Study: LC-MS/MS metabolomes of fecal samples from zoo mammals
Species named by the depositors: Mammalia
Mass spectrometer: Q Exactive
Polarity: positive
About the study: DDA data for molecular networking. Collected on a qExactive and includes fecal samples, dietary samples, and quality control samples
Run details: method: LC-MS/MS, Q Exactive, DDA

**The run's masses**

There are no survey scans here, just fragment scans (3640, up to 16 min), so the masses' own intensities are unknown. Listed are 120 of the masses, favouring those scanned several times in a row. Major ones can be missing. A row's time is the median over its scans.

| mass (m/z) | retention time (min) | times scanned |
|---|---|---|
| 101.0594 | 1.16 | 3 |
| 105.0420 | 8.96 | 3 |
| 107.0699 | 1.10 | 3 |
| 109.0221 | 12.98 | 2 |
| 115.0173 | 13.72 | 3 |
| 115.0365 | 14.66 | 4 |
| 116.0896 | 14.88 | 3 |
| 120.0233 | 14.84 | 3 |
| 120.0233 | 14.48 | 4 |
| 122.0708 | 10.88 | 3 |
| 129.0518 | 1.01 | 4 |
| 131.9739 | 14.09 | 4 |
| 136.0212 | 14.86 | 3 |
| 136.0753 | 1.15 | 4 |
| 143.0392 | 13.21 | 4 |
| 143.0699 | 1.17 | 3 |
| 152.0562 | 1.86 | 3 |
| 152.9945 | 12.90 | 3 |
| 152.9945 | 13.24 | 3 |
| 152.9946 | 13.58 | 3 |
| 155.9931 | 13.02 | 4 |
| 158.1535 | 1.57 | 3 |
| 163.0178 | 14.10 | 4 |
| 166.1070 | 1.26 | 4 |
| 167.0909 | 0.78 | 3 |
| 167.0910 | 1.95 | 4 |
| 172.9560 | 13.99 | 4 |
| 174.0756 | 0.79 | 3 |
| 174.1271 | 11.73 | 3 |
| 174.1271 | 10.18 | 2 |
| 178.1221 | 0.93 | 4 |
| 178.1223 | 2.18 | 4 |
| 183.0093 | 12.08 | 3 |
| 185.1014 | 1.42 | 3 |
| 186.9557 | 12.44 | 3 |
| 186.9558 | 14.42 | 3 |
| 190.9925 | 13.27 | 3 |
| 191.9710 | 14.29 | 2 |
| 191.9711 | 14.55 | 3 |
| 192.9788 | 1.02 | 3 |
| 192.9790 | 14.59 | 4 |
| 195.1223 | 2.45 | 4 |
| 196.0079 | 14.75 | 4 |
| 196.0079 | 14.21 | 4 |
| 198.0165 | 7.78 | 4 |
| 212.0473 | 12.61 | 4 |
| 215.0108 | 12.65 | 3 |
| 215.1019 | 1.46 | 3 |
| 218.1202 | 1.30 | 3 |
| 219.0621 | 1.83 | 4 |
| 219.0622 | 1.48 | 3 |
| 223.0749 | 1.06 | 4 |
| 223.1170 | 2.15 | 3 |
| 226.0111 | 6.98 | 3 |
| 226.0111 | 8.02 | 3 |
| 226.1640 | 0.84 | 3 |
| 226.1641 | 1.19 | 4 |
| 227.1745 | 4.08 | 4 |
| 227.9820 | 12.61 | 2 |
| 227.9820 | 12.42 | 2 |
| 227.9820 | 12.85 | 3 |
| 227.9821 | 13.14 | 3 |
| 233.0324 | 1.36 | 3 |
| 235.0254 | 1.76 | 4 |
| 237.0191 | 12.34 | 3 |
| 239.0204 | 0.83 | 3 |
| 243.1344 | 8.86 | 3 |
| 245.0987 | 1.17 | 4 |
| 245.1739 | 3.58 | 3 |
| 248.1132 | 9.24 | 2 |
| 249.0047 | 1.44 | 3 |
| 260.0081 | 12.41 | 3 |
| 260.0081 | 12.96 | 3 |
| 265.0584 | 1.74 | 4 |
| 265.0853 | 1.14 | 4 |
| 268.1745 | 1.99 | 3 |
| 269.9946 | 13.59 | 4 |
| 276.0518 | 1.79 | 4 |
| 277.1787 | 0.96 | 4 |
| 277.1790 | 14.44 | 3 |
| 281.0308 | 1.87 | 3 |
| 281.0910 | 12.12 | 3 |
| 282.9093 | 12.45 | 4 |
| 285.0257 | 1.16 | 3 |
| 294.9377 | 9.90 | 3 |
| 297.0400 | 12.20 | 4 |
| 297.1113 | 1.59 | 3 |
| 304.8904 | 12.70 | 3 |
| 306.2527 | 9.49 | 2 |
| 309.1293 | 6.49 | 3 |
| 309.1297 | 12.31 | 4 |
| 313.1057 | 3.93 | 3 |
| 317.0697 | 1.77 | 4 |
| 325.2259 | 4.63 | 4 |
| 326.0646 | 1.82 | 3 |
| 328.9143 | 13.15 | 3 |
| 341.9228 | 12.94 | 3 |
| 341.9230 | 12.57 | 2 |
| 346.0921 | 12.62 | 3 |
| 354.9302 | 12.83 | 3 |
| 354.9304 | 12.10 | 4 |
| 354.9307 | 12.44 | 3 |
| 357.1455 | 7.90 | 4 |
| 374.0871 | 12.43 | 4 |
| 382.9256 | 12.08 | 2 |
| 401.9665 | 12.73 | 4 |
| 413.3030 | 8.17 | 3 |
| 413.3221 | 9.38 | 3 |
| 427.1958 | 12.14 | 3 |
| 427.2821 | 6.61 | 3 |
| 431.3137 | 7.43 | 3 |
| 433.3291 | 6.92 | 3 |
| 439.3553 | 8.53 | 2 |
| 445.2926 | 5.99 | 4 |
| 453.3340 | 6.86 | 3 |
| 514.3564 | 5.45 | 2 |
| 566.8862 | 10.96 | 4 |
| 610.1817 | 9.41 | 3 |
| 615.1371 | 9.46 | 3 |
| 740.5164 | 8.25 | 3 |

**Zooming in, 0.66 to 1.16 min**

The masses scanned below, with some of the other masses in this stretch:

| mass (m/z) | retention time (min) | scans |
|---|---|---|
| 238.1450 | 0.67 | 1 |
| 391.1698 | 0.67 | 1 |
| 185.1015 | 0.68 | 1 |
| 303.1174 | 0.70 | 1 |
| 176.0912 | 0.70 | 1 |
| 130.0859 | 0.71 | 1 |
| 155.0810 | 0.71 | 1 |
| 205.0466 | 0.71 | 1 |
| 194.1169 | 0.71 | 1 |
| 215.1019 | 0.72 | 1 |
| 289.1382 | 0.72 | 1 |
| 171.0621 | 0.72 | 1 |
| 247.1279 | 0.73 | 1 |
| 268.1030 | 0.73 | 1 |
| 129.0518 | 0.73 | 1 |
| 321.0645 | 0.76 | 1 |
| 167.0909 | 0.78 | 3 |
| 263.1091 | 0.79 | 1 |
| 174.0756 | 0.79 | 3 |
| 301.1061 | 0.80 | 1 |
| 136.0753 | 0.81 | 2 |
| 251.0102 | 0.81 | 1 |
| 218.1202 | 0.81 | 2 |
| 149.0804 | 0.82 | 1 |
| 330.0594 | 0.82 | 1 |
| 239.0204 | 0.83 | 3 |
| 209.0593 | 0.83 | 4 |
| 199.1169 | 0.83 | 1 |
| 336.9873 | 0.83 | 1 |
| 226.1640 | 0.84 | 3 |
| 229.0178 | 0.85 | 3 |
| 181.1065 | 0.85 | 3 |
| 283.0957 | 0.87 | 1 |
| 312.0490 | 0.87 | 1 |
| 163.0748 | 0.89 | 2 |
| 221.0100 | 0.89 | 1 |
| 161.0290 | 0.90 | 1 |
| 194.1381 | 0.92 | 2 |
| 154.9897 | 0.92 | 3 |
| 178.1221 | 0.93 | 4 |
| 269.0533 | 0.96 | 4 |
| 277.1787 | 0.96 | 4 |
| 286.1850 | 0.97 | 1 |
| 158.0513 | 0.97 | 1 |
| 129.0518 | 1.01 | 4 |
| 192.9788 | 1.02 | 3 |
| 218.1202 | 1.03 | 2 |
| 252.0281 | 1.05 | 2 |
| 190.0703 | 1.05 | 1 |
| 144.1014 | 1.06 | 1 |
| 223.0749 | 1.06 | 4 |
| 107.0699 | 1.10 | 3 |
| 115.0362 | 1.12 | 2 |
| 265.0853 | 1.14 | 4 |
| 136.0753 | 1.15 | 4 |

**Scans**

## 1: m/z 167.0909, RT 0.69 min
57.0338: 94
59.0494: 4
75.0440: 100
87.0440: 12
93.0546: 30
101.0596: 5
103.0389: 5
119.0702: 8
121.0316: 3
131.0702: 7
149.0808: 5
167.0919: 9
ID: Likely Diglycerol, OCC(O)COCC(O)CO (C6H14O5, [M+H]+). (p = 0.74).
Structure candidates for C6H14O5 [M+H]+, most likely first: Diglycerol, OCC(O)COCC(O)CO (0.74); not listed (0.26)
Peak formulas, by exact mass: 57.0338 C3H5O+; 75.0440 C3H7O2+ (loss of C3H8O3); 87.0440 C4H7O2+; 93.0546 C3H9O3+ (loss of C3H6O2); 101.0596 C5H9O2+; 103.0389 C4H7O3+; 119.0702 C5H11O3+ (loss of CH4O2); 131.0702 C6H11O3+ (loss of 2 H2O); 149.0808 C6H13O4+ (loss of H2O); 167.0919 C6H15O5+ (precursor)

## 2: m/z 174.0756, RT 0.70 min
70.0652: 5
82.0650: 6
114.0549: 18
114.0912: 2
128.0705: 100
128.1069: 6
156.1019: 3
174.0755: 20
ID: Likely formula C7H11NO4 ([M+H]+, ion C7H12NO4+). (p = 0.96).
Peak formulas, by exact mass: 70.0652 C4H8N+ (loss of C3H4O4); 82.0650 C5H8N+ (loss of C2H4O4); 114.0549 C5H8NO2+ (loss of C2H4O2); 128.0705 C6H10NO2+ (loss of CH2O2); 174.0755 C7H12NO4+ (precursor)

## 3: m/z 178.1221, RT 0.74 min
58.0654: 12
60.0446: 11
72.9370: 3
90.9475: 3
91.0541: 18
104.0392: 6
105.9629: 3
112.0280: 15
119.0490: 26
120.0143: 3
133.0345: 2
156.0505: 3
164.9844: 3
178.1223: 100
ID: The ion is C11H16NO+. (p = 0.93).
Structure candidates for C11H16NO [M]+, most likely first: trimethyl(phenacyl)azanium, C[N+](C)(C)CC(=O)c1ccccc1 (0.21); not listed (0.79)
Peak formulas, by exact mass: 58.0654 C3H8N+ (loss of C8H8O); 60.0446 C2H6NO+ (loss of C9H10); 91.0541 C7H7+ (loss of C4H9NO); 119.0490 C8H7O+ (loss of C3H9N); 178.1223 C11H16NO+ (precursor)

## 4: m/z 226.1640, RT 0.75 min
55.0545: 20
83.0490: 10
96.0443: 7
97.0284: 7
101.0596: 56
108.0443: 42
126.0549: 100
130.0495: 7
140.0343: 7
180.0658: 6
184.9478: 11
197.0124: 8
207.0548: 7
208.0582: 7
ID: Small ions: 55.0545 C4H7+. No formula scored well. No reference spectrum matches.

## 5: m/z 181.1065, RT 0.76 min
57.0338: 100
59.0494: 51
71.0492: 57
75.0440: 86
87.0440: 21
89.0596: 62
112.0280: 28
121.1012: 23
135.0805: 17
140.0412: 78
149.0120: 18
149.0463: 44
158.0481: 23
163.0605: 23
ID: Likely formula C7H16O5 ([M+H]+, ion C7H17O5+). (p = 0.93).
Structure candidates for C7H16O5 [M+H]+, most likely first: 3-(2-hydroxy-3-methoxypropoxy)propane-1,2-diol, COCC(O)COCC(O)CO (0.11); 3-[(2S)-3-hydroxy-2-methoxypropoxy]propane-1,2-diol, COC(CO)COCC(O)CO (0.08); COCC(CO)OC(CO)CO (in silico) (0.03); not listed (0.78)
Peak formulas, by exact mass: 57.0338 C3H5O+; 59.0494 C3H7O+ (loss of C4H10O4); 71.0492 C4H7O+; 75.0440 C3H7O2+ (loss of C4H10O3); 87.0440 C4H7O2+; 89.0596 C4H9O2+ (loss of C3H8O3)

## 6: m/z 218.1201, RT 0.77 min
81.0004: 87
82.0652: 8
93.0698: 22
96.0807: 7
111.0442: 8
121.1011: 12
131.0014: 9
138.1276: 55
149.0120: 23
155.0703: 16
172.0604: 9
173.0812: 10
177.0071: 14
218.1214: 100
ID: Likely formula C10H19NO2S ([M+H]+, ion C10H20NO2S+). (p = 0.92). Likely class: Sulfonyls.
Structure candidates for C10H19NO2S [M+H]+, most likely first: 9-methylsulfonylnonanenitrile, CS(=O)(=O)CCCCCCCCC#N (0.46); not listed (0.54)
Peak formulas, by exact mass: 81.0004 CH5O2S+ (loss of C9H15N); 82.0652 C5H8N+ (loss of C5H12O2S); 93.0698 C7H9+; 96.0807 C6H10N+ (loss of C4H10O2S); 111.0442 C6H7O2+; 121.1011 C9H13+; 138.1276 C9H16N+ (loss of CH4O2S); 218.1214 C10H20NO2S+ (precursor)

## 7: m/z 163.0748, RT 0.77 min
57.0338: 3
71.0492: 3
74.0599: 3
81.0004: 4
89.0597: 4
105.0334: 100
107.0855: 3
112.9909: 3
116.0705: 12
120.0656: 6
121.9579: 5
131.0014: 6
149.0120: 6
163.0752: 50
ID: Likely formula C10H10O2 ([M+H]+, ion C10H11O2+). (p = 0.95).
Structure candidates for C10H10O2 [M+H]+, most likely first: Allyl benzoate, C=CCOC(=O)c1ccccc1 (0.25); Benzoylacetone, CC(=O)CC(=O)c1ccccc1 (0.17); 3-methyl-2,4-benzodioxepine, CC1OC=c2ccccc2=CO1 (0.16); 3-hydroxy-1-phenylbut-3-en-1-one, C=C(O)CC(=O)c1ccccc1 (0.07); not listed (0.35)
Peak formulas, by exact mass: 105.0334 C7H5O+ (loss of C3H6O); 163.0752 C10H11O2+ (precursor)

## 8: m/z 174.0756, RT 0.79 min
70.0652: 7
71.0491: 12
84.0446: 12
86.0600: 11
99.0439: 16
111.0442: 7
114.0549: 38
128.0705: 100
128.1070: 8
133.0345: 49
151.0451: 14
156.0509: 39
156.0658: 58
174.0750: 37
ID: The ion is C7H12NO4+. (p = 1.00).
Peak formulas, by exact mass: 70.0652 C4H8N+ (loss of C3H4O4); 71.0491 C4H7O+ (loss of C3H5NO3); 84.0446 C4H6NO+ (loss of C3H6O3); 86.0600 C4H8NO+ (loss of C3H4O3); 99.0439 C5H7O2+ (loss of C2H5NO2); 111.0442 C6H7O2+ (loss of CH5NO2); 114.0549 C5H8NO2+ (loss of C2H4O2); 128.0705 C6H10NO2+ (loss of CH2O2); 156.0658 C7H10NO3+ (loss of H2O); 174.0750 C7H12NO4+ (precursor)

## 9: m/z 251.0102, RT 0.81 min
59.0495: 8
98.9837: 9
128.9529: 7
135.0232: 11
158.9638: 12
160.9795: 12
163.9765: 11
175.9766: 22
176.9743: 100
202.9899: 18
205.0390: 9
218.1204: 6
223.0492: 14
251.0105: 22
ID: No formula scored well. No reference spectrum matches.

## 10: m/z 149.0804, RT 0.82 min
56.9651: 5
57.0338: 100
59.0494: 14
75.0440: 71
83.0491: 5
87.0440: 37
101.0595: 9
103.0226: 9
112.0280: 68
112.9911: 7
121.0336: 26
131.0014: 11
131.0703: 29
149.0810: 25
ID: The ion is C6H13O4+. (p = 1.00).
Peak formulas, by exact mass: 57.0338 C3H5O+ (loss of C3H8O3); 59.0494 C3H7O+ (loss of C3H6O3); 75.0440 C3H7O2+ (loss of C3H6O2); 83.0491 C5H7O+; 87.0440 C4H7O2+ (loss of C2H6O2); 101.0595 C5H9O2+ (loss of CH4O2); 131.0703 C6H11O3+ (loss of H2O); 149.0810 C6H13O4+ (precursor)

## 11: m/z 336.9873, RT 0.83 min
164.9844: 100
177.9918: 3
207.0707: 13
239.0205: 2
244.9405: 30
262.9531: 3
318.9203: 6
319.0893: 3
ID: Reads as inorganic or metal-containing ion. (p = 0.80)

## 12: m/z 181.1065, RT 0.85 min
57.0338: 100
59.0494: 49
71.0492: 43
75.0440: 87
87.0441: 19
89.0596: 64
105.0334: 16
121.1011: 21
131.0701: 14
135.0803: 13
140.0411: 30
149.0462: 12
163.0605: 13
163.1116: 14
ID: Likely formula C7H16O5 ([M+H]+, ion C7H17O5+). (p = 0.95).
Structure candidates for C7H16O5 [M+H]+, most likely first: 3-(2-hydroxy-3-methoxypropoxy)propane-1,2-diol, COCC(O)COCC(O)CO (0.11); 3-[(2S)-3-hydroxy-2-methoxypropoxy]propane-1,2-diol, COC(CO)COCC(O)CO (0.08); COCC(CO)OC(CO)CO (in silico) (0.03); not listed (0.78)
Peak formulas, by exact mass: 57.0338 C3H5O+; 59.0494 C3H7O+ (loss of C4H10O4); 71.0492 C4H7O+; 75.0440 C3H7O2+ (loss of C4H10O3); 87.0441 C4H7O2+; 89.0596 C4H9O2+ (loss of C3H8O3); 131.0701 C6H11O3+

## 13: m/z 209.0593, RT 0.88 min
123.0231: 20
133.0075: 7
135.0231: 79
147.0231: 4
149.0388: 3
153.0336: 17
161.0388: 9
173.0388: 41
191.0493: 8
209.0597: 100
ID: Likely calcium adduct ion: CaC8H13N2O2+. This scan alone may not settle the call. (p = 0.69)

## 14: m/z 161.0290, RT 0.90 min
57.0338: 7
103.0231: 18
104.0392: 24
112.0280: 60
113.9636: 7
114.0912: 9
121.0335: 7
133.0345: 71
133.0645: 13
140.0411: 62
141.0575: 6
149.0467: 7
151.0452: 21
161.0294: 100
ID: Likely magnesium adduct ion: MgC5H8NO2Na+. (p = 0.67)

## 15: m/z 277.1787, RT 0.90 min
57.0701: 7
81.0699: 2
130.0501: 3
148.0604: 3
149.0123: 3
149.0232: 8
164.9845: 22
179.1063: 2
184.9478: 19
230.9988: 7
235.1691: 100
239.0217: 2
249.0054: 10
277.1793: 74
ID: Ion formula probably C17H25O3+. (p = 0.68).
Structure candidates for C17H24O3 [M+H]+, most likely first: (2,6-ditert-butyl-4-formylphenyl) acetate, CC(=O)Oc1c(C(C)(C)C)cc(C=O)cc1C(C)(C)C (0.13); (2,4-ditert-butyl-6-formylphenyl) acetate, CC(=O)Oc1c(C=O)cc(C(C)(C)C)cc1C(C)(C)C (0.05); not listed (0.82)
Peak formulas, by exact mass: 57.0701 C4H9+; 149.0232 C8H5O3+ (loss of C9H20); 235.1691 C15H23O2+ (loss of C2H2O); 277.1793 C17H25O3+ (precursor)

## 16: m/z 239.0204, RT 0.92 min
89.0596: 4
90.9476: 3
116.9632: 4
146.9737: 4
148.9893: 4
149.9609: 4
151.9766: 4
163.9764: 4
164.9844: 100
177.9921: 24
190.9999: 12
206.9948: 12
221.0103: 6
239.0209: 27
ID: Likely iron adduct ion: FeC6H15O6+. (p = 0.93)

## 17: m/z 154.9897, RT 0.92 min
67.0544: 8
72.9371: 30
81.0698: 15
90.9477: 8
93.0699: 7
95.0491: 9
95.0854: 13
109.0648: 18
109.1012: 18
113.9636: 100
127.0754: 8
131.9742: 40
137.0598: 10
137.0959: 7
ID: Likely iron adduct ion: FeC4H7N2O+. (p = 0.95)

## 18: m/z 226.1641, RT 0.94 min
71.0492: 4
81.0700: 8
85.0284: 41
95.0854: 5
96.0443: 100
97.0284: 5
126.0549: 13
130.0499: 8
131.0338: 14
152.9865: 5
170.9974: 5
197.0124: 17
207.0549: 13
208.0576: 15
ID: Ion formula probably C9H24NO5+. The call may need more than this one scan. (p = 0.55).
Peak formulas, by exact mass: 81.0700 C6H9+; 85.0284 C4H5O2+; 95.0854 C7H11+; 97.0284 C5H5O2+

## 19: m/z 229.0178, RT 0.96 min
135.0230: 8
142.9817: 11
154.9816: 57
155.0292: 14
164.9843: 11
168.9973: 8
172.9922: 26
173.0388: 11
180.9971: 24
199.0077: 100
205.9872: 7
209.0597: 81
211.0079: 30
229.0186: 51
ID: Losses from the precursor: H2O to 211.0079, CH2O to 199.0077. No formula scored well. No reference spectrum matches.

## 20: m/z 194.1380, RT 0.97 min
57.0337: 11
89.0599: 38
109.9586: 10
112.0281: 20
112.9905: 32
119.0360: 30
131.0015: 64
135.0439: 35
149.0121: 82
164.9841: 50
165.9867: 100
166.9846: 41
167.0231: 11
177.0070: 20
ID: Ion formula probably C8H20NO4+. This scan alone may not settle the call. Much of the strong signal is not assigned to this ion.

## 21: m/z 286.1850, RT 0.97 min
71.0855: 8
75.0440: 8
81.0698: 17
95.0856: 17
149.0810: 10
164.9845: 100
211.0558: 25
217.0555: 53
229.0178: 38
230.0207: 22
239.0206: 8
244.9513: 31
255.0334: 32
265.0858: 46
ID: Small ions: 95.0856 C7H11+, 81.0698 C6H9+, 75.0440 C3H7O2+, 71.0855 C5H11+. No formula scored well. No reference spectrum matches.

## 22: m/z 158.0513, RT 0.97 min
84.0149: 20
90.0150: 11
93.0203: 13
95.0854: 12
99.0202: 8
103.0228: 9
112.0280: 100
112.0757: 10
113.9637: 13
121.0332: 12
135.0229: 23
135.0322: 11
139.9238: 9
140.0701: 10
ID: Small ions: 112.0757 C6H10NO+. No formula scored well. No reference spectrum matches.

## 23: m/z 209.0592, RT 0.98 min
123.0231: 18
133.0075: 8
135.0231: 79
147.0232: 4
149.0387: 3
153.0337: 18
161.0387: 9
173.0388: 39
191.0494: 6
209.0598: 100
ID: Likely calcium adduct ion: CaC8H13N2O2+. This scan alone may not settle the call. (p = 0.69)

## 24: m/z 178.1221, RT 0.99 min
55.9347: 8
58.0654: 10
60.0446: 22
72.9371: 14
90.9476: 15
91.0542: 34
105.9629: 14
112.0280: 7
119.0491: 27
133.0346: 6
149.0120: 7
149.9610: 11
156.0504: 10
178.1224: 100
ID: Likely formula C11H15NO ([M+H]+, ion C11H16NO+).

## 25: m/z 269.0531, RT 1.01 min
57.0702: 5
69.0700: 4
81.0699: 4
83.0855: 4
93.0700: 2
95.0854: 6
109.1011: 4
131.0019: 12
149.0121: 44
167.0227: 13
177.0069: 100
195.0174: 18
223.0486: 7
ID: Reads as metal adduct ion. (p = 0.77)

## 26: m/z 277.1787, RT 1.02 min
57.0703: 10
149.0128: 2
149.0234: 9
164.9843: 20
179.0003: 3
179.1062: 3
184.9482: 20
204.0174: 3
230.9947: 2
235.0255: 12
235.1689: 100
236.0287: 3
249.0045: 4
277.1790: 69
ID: Ion formula probably C17H25O3+. (p = 0.68).
Structure candidates for C17H24O3 [M+H]+, most likely first: (2,6-ditert-butyl-4-formylphenyl) acetate, CC(=O)Oc1c(C(C)(C)C)cc(C=O)cc1C(C)(C)C (0.13); (2,4-ditert-butyl-6-formylphenyl) acetate, CC(=O)Oc1c(C=O)cc(C(C)(C)C)cc1C(C)(C)C (0.05); not listed (0.82)
Peak formulas, by exact mass: 57.0703 C4H9+; 149.0234 C8H5O3+ (loss of C9H20); 235.1689 C15H23O2+ (loss of C2H2O); 277.1790 C17H25O3+ (precursor)

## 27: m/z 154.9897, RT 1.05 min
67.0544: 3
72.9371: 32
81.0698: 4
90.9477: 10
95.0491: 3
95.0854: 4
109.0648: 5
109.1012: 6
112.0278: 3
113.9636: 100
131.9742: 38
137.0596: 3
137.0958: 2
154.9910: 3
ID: Reads as inorganic or metal-containing ion. (p = 0.80)

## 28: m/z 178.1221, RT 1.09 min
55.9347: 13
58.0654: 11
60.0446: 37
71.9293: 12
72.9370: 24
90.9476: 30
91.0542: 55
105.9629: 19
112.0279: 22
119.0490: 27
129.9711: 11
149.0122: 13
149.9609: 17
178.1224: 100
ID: Likely formula C11H15NO ([M+H]+, ion C11H16NO+).

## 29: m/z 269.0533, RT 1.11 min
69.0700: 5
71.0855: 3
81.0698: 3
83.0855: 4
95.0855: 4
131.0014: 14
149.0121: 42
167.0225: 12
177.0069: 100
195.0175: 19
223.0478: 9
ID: Reads as metal adduct ion. (p = 0.77)

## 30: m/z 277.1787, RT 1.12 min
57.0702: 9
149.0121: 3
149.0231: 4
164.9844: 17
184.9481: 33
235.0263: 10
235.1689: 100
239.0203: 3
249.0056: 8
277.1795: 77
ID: Ion formula probably C17H25O3+. (p = 0.68).
Structure candidates for C17H24O3 [M+H]+, most likely first: (2,6-ditert-butyl-4-formylphenyl) acetate, CC(=O)Oc1c(C(C)(C)C)cc(C=O)cc1C(C)(C)C (0.13); (2,4-ditert-butyl-6-formylphenyl) acetate, CC(=O)Oc1c(C=O)cc(C(C)(C)C)cc1C(C)(C)C (0.05); not listed (0.82)
Peak formulas, by exact mass: 57.0702 C4H9+; 235.1689 C15H23O2+ (loss of C2H2O); 277.1795 C17H25O3+ (precursor)

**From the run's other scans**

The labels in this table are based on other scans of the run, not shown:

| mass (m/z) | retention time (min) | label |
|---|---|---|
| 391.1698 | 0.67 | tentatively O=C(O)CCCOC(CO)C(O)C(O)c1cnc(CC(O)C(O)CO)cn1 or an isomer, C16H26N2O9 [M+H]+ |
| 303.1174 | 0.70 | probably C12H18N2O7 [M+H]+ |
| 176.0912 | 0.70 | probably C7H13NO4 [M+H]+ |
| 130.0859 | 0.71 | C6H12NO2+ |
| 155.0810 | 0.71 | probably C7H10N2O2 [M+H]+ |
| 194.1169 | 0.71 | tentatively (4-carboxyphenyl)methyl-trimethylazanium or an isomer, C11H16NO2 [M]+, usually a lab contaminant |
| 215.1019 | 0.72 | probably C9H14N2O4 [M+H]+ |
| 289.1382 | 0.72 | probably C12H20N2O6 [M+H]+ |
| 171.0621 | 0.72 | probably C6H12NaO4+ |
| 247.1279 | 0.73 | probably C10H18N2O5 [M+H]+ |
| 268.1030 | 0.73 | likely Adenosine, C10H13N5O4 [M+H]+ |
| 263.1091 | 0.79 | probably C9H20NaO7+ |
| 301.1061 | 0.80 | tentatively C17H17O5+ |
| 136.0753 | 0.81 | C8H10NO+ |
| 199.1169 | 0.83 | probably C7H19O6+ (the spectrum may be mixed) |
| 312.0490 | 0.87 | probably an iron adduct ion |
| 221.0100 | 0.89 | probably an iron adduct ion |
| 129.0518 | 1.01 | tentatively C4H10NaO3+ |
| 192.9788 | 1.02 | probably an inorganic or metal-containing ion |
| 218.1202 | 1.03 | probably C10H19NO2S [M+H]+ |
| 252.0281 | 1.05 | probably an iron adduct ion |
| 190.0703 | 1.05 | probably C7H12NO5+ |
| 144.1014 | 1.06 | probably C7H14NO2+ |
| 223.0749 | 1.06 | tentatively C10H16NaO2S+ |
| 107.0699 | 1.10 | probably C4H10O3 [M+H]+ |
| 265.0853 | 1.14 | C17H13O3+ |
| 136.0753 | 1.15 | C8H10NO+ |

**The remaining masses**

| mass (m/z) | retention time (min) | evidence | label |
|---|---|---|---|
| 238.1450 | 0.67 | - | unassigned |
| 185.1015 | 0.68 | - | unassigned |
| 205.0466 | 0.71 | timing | probably [M+K]+ of the molecule that gives 167.0909 (likely Diglycerol) |
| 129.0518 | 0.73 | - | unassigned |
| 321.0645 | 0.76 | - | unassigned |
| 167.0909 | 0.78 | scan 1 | likely Diglycerol, C6H14O5 [M+H]+ |
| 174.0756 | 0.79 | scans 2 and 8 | probably C7H11NO4 [M+H]+ |
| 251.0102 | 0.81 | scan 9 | unassigned |
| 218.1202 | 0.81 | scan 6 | probably C10H19NO2S [M+H]+ |
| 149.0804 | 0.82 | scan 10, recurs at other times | C6H13O4+ (perhaps background, or a peak's tail) |
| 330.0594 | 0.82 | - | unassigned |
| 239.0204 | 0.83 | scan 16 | probably an iron adduct ion |
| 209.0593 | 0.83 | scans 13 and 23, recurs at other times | probably a calcium adduct ion (perhaps background, or a peak's tail) |
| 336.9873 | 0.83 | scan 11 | probably an inorganic or metal-containing ion |
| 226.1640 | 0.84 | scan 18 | tentatively C9H24NO5+ |
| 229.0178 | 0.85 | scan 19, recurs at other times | unassigned (perhaps background, or a peak's tail) |
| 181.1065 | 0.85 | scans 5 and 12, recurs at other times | probably C7H16O5 [M+H]+ (perhaps background, or a peak's tail) |
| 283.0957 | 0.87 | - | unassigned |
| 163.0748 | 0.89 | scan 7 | probably C10H10O2 [M+H]+ |
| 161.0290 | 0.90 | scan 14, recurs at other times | probably a magnesium adduct ion (perhaps background, or a peak's tail) |
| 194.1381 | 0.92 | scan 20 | tentatively C8H20NO4+ (the spectrum may be mixed) |
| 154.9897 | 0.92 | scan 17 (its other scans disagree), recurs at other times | probably an iron adduct ion (perhaps background, or a peak's tail) |
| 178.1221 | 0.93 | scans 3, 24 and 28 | probably C11H15NO [M+H]+ |
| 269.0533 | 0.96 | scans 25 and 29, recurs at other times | probably a metal adduct ion (perhaps background, or a peak's tail) |
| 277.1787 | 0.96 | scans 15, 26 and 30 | tentatively C17H25O3+ |
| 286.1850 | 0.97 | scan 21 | unassigned |
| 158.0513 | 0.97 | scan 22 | unassigned |
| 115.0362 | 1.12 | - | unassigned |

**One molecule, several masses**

- At 0.78 min, 2 masses probably come from one molecule, likely Diglycerol (C6H14O5): 167.0909 [M+H]+ and 205.0466 [M+K]+.